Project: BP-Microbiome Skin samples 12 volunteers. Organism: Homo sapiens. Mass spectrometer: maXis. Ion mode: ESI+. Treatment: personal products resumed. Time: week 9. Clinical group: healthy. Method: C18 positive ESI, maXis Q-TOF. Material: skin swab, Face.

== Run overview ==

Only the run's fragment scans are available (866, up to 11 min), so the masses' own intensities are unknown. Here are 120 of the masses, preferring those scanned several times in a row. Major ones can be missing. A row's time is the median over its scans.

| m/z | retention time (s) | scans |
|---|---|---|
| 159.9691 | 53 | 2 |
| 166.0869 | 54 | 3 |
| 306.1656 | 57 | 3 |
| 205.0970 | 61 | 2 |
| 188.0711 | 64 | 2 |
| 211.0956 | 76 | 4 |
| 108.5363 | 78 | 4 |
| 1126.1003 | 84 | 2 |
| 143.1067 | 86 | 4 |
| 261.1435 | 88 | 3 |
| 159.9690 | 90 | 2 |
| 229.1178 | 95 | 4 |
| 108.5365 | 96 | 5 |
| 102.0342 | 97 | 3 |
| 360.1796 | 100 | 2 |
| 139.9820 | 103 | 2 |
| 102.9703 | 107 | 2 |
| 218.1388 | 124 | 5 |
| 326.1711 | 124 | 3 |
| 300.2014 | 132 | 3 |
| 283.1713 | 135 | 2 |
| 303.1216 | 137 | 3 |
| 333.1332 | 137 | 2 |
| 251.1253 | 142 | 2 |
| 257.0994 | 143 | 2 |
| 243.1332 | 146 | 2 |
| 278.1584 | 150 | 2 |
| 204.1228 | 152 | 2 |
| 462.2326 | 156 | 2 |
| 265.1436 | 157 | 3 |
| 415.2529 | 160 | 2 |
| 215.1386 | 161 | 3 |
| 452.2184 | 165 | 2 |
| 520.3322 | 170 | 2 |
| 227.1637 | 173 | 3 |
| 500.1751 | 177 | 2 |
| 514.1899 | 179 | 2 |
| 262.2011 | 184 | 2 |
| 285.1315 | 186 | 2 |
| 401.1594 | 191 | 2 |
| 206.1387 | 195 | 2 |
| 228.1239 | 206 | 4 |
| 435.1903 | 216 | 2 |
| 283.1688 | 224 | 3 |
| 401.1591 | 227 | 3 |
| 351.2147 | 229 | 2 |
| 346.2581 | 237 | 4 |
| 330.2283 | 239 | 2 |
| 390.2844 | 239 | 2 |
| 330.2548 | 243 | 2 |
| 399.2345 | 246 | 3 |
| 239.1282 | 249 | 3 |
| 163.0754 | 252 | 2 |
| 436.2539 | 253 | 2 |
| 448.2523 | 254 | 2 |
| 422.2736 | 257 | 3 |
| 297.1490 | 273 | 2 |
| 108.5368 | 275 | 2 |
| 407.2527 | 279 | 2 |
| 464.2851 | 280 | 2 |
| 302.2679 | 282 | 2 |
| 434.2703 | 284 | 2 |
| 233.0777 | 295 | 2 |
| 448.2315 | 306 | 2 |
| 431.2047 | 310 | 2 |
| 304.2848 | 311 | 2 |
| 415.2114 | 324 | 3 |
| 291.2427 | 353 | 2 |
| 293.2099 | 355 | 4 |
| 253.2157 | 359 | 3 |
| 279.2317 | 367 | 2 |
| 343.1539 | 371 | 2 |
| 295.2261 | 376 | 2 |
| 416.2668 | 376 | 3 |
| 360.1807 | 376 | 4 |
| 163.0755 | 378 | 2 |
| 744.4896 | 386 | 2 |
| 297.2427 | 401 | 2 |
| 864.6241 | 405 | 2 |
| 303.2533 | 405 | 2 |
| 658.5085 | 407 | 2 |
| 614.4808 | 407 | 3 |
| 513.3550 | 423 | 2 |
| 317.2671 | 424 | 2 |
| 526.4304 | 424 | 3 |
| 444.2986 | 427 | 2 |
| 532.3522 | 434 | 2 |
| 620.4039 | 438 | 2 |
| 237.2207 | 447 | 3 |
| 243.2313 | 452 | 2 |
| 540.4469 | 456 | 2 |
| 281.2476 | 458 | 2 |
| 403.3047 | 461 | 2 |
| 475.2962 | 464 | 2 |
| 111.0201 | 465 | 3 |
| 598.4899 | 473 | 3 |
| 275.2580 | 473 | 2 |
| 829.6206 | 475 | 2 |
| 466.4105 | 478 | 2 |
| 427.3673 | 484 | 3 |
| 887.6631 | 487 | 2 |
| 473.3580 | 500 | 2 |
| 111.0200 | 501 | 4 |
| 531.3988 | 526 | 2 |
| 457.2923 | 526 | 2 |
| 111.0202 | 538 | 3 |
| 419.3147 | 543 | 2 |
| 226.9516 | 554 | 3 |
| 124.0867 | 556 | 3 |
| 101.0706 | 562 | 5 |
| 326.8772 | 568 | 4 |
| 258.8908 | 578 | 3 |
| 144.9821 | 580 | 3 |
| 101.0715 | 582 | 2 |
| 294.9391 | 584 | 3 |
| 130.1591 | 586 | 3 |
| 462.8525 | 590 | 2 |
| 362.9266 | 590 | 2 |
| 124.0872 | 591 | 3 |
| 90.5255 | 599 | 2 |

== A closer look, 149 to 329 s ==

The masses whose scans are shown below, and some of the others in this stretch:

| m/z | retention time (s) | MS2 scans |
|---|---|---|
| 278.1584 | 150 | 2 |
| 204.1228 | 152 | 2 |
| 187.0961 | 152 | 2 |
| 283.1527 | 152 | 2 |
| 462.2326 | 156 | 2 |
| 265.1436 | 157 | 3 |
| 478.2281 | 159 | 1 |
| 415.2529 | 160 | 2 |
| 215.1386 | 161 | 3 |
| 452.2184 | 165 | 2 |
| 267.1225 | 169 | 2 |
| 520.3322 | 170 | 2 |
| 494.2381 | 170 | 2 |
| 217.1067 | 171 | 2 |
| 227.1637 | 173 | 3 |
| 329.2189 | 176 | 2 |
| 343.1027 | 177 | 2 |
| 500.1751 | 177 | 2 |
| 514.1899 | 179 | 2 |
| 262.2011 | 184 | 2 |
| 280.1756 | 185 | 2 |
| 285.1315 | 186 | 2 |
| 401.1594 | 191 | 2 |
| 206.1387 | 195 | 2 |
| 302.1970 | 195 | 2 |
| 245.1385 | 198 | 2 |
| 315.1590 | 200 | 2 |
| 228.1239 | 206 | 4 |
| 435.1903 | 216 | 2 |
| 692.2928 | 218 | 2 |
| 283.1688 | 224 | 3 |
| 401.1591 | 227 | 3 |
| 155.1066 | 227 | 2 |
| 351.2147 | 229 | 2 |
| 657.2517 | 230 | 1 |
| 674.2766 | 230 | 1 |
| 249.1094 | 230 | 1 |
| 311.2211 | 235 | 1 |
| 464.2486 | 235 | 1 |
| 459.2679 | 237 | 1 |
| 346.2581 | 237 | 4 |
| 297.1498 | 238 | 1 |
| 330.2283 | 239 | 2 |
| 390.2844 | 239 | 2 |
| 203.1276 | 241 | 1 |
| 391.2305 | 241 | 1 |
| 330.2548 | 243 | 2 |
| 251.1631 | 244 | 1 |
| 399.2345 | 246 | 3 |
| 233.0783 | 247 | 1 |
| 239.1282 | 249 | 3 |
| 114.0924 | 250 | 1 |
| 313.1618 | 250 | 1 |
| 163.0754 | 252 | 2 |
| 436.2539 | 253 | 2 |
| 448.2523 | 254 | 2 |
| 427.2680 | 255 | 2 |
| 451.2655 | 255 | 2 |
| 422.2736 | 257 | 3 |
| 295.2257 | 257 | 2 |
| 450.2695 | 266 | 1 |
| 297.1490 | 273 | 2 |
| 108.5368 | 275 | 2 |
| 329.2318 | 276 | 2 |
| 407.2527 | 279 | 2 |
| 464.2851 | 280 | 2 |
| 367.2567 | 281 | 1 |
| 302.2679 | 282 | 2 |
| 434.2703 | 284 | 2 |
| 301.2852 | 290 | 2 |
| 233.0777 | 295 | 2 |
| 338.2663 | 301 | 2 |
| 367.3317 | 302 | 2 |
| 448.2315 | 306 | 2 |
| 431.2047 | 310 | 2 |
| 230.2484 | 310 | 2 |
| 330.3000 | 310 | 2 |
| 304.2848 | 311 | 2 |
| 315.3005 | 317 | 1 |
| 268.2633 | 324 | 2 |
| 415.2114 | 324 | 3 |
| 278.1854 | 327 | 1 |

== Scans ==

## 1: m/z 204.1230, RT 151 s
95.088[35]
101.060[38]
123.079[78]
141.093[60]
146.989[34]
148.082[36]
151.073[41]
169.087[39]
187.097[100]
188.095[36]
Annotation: Tentative composition C9H18NO4+. Much of the strong signal is not assigned to this ion.

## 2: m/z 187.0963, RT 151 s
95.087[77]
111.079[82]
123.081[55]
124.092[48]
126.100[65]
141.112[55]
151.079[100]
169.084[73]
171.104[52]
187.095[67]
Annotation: Tentative composition C9H15O4+.

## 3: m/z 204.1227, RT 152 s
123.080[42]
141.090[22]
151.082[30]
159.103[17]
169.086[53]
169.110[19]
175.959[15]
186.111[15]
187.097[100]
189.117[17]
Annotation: Ion formula C9H18NO4+; adduct and structure open.
Assigned peaks:
123.080 = C8H11O+
141.090 = C8H13O2+ loss of CH5NO2
169.086 = C9H13O3+ loss of H2O + NH3
186.111 = C9H16NO3+ loss of H2O
187.097 = C9H15O4+ loss of NH3

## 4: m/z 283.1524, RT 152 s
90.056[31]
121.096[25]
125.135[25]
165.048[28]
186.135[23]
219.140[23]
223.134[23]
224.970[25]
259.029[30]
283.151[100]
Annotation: Tentative composition C15H23O5+. The call may need more than this one scan. Much of the strong signal is not assigned to this ion.

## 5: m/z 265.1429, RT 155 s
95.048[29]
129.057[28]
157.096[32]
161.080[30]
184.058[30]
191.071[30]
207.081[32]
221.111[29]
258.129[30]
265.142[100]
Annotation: Likely formula C15H20O4 ([M+H]+, ion C15H21O4+). Much of the strong signal is not assigned to this ion.

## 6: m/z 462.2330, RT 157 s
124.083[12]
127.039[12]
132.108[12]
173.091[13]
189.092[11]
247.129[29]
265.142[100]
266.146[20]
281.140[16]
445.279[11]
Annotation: Tentative composition C21H36NO10+.
Assigned peaks:
127.039 = C6H7O3+
189.092 = C12H13O2+
265.142 = C15H21O4+ loss of C6H15NO6

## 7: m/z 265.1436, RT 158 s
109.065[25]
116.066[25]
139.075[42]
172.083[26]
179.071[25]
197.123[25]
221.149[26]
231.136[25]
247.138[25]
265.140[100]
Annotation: Not annotated.

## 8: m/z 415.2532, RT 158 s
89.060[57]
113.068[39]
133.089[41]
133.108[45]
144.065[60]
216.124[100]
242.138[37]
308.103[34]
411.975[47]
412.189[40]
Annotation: Small ions: 144.065 C6H10NO3+, 89.060 C4H9O2+.

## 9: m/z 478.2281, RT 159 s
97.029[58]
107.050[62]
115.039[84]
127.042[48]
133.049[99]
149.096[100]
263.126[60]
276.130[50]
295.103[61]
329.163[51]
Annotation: Ion formula C21H36NO11+; adduct and structure open.
Assigned peaks:
97.029 = C5H5O2+
107.050 = C7H7O+
115.039 = C5H7O3+
133.049 = C5H9O4+
149.096 = C10H13O+
295.103 = C11H19O9+ loss of C10H17NO2

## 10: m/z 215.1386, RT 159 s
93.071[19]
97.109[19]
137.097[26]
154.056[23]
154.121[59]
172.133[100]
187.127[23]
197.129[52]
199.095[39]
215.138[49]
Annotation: [M+H]+ of C10H18N2O3; best candidate, uncertain: Dethiobiotin, CC1NC(=O)NC1CCCCCC(=O)O.

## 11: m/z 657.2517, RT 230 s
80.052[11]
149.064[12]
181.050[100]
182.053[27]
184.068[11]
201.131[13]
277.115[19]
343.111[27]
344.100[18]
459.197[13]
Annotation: Tentative composition C34H41O13+. Another ion of the same compound would help confirm this. Much of the strong signal is not assigned to this ion.

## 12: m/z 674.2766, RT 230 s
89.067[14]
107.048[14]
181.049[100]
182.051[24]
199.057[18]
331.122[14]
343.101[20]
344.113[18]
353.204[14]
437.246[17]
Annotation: Tentative composition C34H44NO13+. A better scan would help confirm this.
Assigned peaks:
107.048 = C7H7O+
181.049 = C9H9O4+
331.122 = C11H23O11+
343.101 = C15H19O9+
344.113 = C18H18NO6+
437.246 = C31H33O2+

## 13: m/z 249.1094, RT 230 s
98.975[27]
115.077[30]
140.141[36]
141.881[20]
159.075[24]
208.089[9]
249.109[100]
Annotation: Ion formula C12H18NaO4+; adduct and structure open. Another ion of the same compound would help confirm this.

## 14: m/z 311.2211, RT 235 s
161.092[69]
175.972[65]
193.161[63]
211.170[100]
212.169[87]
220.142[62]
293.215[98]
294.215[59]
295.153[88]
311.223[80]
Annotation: Tentative composition C18H31O4+. Much of the strong signal is not assigned to this ion.

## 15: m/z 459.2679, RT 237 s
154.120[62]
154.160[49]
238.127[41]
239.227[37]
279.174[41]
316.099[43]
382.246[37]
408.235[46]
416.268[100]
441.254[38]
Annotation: Losses from the precursor: H2O to 441.254. Small ions: 154.160 C10H20N+.

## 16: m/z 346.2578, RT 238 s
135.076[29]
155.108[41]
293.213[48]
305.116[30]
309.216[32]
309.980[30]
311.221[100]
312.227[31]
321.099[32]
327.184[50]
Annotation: Tentative composition C18H36NO5+. A better scan would help confirm this. Much of the strong signal is not assigned to this ion.

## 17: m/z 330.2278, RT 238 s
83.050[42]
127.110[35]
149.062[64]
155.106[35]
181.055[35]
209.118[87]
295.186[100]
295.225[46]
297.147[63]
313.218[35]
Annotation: Tentative composition C17H32NO5+. A better scan would help confirm this. Much of the strong signal is not assigned to this ion.

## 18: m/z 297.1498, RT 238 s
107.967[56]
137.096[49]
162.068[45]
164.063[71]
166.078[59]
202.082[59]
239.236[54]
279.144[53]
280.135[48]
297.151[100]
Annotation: Tentative composition C19H21O3+. Much of the strong signal is not assigned to this ion.

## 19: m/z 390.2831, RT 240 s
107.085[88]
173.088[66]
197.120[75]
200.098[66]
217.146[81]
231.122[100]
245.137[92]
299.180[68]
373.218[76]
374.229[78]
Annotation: Tentative composition C20H40NO6+. The call may need more than this one scan. Much of the strong signal is not assigned to this ion.

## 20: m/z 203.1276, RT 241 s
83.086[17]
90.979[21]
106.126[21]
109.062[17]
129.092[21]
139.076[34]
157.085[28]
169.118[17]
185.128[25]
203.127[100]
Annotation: Tentative composition C10H19O4+.
Candidates for C10H18O4 [M+H]+, with the chance of each:
8-ethoxy-8-oxooctanoic acid, CCOC(=O)CCCCCCC(=O)O 38%
none of these 62%
Assigned peaks:
83.086 = C6H11+ loss of C4H8O4
129.092 = C7H13O2+ loss of C3H6O2
139.076 = C8H11O2+
157.085 = C8H13O3+ loss of C2H6O
203.127 = C10H19O4+ (precursor)

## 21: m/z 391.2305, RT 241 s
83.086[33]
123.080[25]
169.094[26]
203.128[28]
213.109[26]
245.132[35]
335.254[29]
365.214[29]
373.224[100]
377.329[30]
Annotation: Tentative composition C20H33F2O5+. A better scan would help confirm this.

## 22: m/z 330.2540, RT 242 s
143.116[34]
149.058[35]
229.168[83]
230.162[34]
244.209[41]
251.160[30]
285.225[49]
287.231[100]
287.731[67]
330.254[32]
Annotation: Not annotated.

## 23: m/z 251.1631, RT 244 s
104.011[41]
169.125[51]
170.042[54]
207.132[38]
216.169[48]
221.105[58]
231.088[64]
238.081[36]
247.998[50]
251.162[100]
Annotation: Tentative composition C15H23O3+. A better scan would help confirm this. Much of the strong signal is not assigned to this ion.

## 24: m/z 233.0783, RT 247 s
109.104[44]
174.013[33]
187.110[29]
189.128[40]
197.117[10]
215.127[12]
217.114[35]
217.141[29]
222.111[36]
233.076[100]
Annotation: Tentative composition C11H14NaO4+. A better scan would help confirm this. Much of the strong signal is not assigned to this ion.

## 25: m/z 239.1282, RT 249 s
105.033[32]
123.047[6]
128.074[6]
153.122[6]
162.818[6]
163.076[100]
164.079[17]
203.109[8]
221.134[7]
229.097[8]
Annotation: Likely formula C13H18O4 ([M+H]+, ion C13H19O4+). Class: Benzene and substituted derivatives. A better scan would help confirm this.
Candidates for C13H18O4 [M+H]+, with the chance of each:
1-(2-hydroxypropoxy)propan-2-yl benzoate, CC(O)COCC(C)OC(=O)c1ccccc1 17%
1-(1-hydroxypropan-2-yloxy)propan-2-yl benzoate, CC(CO)OCC(C)OC(=O)c1ccccc1 8%
2-(2-hydroxypropoxy)propyl benzoate, CC(O)COC(C)COC(=O)c1ccccc1 8%
3-(3-hydroxypropoxy)propyl benzoate, O=C(OCCCOCCCO)c1ccccc1 5%
2-(1-hydroxypropan-2-yloxy)propyl benzoate, CC(CO)OC(C)COC(=O)c1ccccc1 4%
none of these 58%
Assigned peaks:
105.033 = C7H5O+ loss of C6H14O3
163.076 = C10H11O2+ loss of C3H8O2

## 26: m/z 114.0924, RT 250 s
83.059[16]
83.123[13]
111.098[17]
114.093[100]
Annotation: Tentative composition C6H12NO+. A better scan would help confirm this.

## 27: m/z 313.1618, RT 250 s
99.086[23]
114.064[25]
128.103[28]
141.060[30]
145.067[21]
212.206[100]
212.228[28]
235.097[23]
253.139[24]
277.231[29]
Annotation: Tentative composition C14H26NaO6+. Another ion of the same compound would help confirm this. Much of the strong signal is not assigned to this ion.

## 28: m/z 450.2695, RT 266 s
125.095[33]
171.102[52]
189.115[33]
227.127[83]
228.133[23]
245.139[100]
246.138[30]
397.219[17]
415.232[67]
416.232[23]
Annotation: Ion formula C21H40NO9+; adduct and structure open. Class: Glycerolipids.
Assigned peaks:
125.095 = C8H13O+
171.102 = C9H15O3+
227.127 = C12H19O4+
245.139 = C12H21O5+
397.219 = C21H33O7+ loss of 2 H2O + NH3
415.232 = C21H35O8+ loss of H2O + NH3

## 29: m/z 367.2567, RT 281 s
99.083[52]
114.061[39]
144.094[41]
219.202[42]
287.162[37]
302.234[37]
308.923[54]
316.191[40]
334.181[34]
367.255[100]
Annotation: Ion formula C18H36N2NaO4+; adduct and structure open. Another ion of the same compound would help confirm this. Much of the strong signal is not assigned to this ion.

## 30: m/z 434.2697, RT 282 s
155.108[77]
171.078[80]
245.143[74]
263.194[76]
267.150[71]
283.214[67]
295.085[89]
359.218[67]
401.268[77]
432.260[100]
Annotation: Small ions: 155.108 C9H15O2+.

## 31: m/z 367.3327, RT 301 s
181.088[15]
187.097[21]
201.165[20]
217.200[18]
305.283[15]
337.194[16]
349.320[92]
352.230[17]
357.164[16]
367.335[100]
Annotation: Tentative composition C22H43N2O2+. A better scan would help confirm this.

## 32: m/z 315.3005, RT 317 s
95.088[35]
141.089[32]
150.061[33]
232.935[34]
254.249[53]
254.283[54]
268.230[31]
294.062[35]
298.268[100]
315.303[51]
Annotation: No annotation.

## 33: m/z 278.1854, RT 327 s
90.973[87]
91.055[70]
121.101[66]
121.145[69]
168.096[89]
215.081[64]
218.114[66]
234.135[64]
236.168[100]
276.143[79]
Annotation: Small ions: 121.101 C9H13+, 91.055 C7H7+.

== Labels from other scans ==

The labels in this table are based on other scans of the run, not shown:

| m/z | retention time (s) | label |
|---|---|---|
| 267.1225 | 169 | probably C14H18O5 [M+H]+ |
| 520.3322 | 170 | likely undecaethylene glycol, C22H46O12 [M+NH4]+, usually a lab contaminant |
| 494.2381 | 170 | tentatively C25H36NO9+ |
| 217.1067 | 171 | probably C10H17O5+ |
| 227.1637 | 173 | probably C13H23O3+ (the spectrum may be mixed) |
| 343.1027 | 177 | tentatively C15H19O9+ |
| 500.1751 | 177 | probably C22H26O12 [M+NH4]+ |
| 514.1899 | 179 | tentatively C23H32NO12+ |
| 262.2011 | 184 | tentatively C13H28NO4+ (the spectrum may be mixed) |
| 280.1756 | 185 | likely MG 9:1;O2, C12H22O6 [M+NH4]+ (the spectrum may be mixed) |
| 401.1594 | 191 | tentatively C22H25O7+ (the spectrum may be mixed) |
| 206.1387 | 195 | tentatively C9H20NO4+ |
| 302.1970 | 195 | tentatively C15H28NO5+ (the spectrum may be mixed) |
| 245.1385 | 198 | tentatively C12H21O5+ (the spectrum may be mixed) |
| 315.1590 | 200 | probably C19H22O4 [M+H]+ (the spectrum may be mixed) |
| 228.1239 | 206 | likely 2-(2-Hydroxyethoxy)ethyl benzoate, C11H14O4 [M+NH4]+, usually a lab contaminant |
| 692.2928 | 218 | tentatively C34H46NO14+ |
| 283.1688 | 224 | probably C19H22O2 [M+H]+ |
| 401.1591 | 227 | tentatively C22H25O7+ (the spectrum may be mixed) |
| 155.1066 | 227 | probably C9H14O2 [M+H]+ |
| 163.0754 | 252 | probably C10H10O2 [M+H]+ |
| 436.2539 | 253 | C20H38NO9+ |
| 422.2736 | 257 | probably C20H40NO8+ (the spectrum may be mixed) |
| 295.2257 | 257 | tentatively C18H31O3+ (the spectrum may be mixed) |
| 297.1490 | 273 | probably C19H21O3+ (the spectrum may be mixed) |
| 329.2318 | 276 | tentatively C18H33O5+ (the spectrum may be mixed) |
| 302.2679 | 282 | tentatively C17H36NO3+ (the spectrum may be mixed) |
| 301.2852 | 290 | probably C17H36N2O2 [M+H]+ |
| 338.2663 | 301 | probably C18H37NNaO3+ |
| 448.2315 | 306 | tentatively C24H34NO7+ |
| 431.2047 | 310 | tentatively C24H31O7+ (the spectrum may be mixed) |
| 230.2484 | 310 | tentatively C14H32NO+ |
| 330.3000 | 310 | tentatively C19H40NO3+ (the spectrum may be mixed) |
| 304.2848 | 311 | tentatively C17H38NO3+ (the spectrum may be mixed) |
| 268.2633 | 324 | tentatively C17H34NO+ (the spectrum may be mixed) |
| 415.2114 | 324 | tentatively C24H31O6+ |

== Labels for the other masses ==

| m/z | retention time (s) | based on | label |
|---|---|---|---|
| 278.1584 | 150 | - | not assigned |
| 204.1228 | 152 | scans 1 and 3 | tentatively C9H18NO4+ (the spectrum may be mixed) |
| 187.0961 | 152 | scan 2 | tentatively C9H15O4+ |
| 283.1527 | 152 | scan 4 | tentatively C15H23O5+ (the spectrum may be mixed) |
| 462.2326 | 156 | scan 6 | tentatively C21H36NO10+ |
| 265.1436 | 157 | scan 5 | probably C15H20O4 [M+H]+ (the spectrum may be mixed) |
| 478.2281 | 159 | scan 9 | C21H36NO11+ |
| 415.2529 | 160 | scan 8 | not assigned |
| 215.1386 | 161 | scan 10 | tentatively Dethiobiotin, C10H18N2O3 [M+H]+ |
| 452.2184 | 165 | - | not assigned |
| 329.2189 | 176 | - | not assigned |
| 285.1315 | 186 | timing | probably [M+Na]+ of the molecule that gives 280.1756 (likely MG 9:1;O2) |
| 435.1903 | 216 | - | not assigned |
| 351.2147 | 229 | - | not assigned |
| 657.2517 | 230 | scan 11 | tentatively C34H41O13+ (the spectrum may be mixed) |
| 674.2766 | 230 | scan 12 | tentatively C34H44NO13+ |
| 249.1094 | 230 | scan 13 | probably C12H18NaO4+ |
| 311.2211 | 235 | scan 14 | tentatively C18H31O4+ (the spectrum may be mixed) |
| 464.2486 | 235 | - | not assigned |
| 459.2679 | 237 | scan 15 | not assigned |
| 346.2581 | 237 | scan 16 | tentatively C18H36NO5+ (the spectrum may be mixed) |
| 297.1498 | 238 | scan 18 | tentatively C19H21O3+ (the spectrum may be mixed) |
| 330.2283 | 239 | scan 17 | tentatively C17H32NO5+ (the spectrum may be mixed) |
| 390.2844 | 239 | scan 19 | tentatively C20H40NO6+ (the spectrum may be mixed) |
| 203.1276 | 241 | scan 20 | tentatively C10H19O4+ |
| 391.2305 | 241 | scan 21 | tentatively C20H33F2O5+ |
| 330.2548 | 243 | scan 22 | not assigned |
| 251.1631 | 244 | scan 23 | tentatively C15H23O3+ (the spectrum may be mixed) |
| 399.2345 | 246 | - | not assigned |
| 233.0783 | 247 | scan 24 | tentatively C11H14NaO4+ (the spectrum may be mixed) |
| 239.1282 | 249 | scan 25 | probably C13H18O4 [M+H]+ |
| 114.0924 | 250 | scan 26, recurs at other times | tentatively C6H12NO+ (perhaps background, or a peak's tail) |
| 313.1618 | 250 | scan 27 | tentatively C14H26NaO6+ (the spectrum may be mixed) |
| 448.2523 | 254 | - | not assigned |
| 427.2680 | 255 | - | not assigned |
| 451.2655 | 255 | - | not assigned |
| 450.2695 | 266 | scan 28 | C21H40NO9+ |
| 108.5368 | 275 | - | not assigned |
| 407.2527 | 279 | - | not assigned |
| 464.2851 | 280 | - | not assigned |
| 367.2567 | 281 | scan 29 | probably C18H36N2NaO4+ (the spectrum may be mixed) |
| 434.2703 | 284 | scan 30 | not assigned |
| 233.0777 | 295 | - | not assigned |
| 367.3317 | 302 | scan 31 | tentatively C22H43N2O2+ |
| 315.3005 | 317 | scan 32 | not assigned |
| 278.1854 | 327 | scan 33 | not assigned |

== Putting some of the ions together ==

- At 185 s, 2 masses probably come from one molecule, likely MG 9:1;O2 (C12H22O6): 280.1756 [M+NH4]+ and 285.1315 [M+Na]+.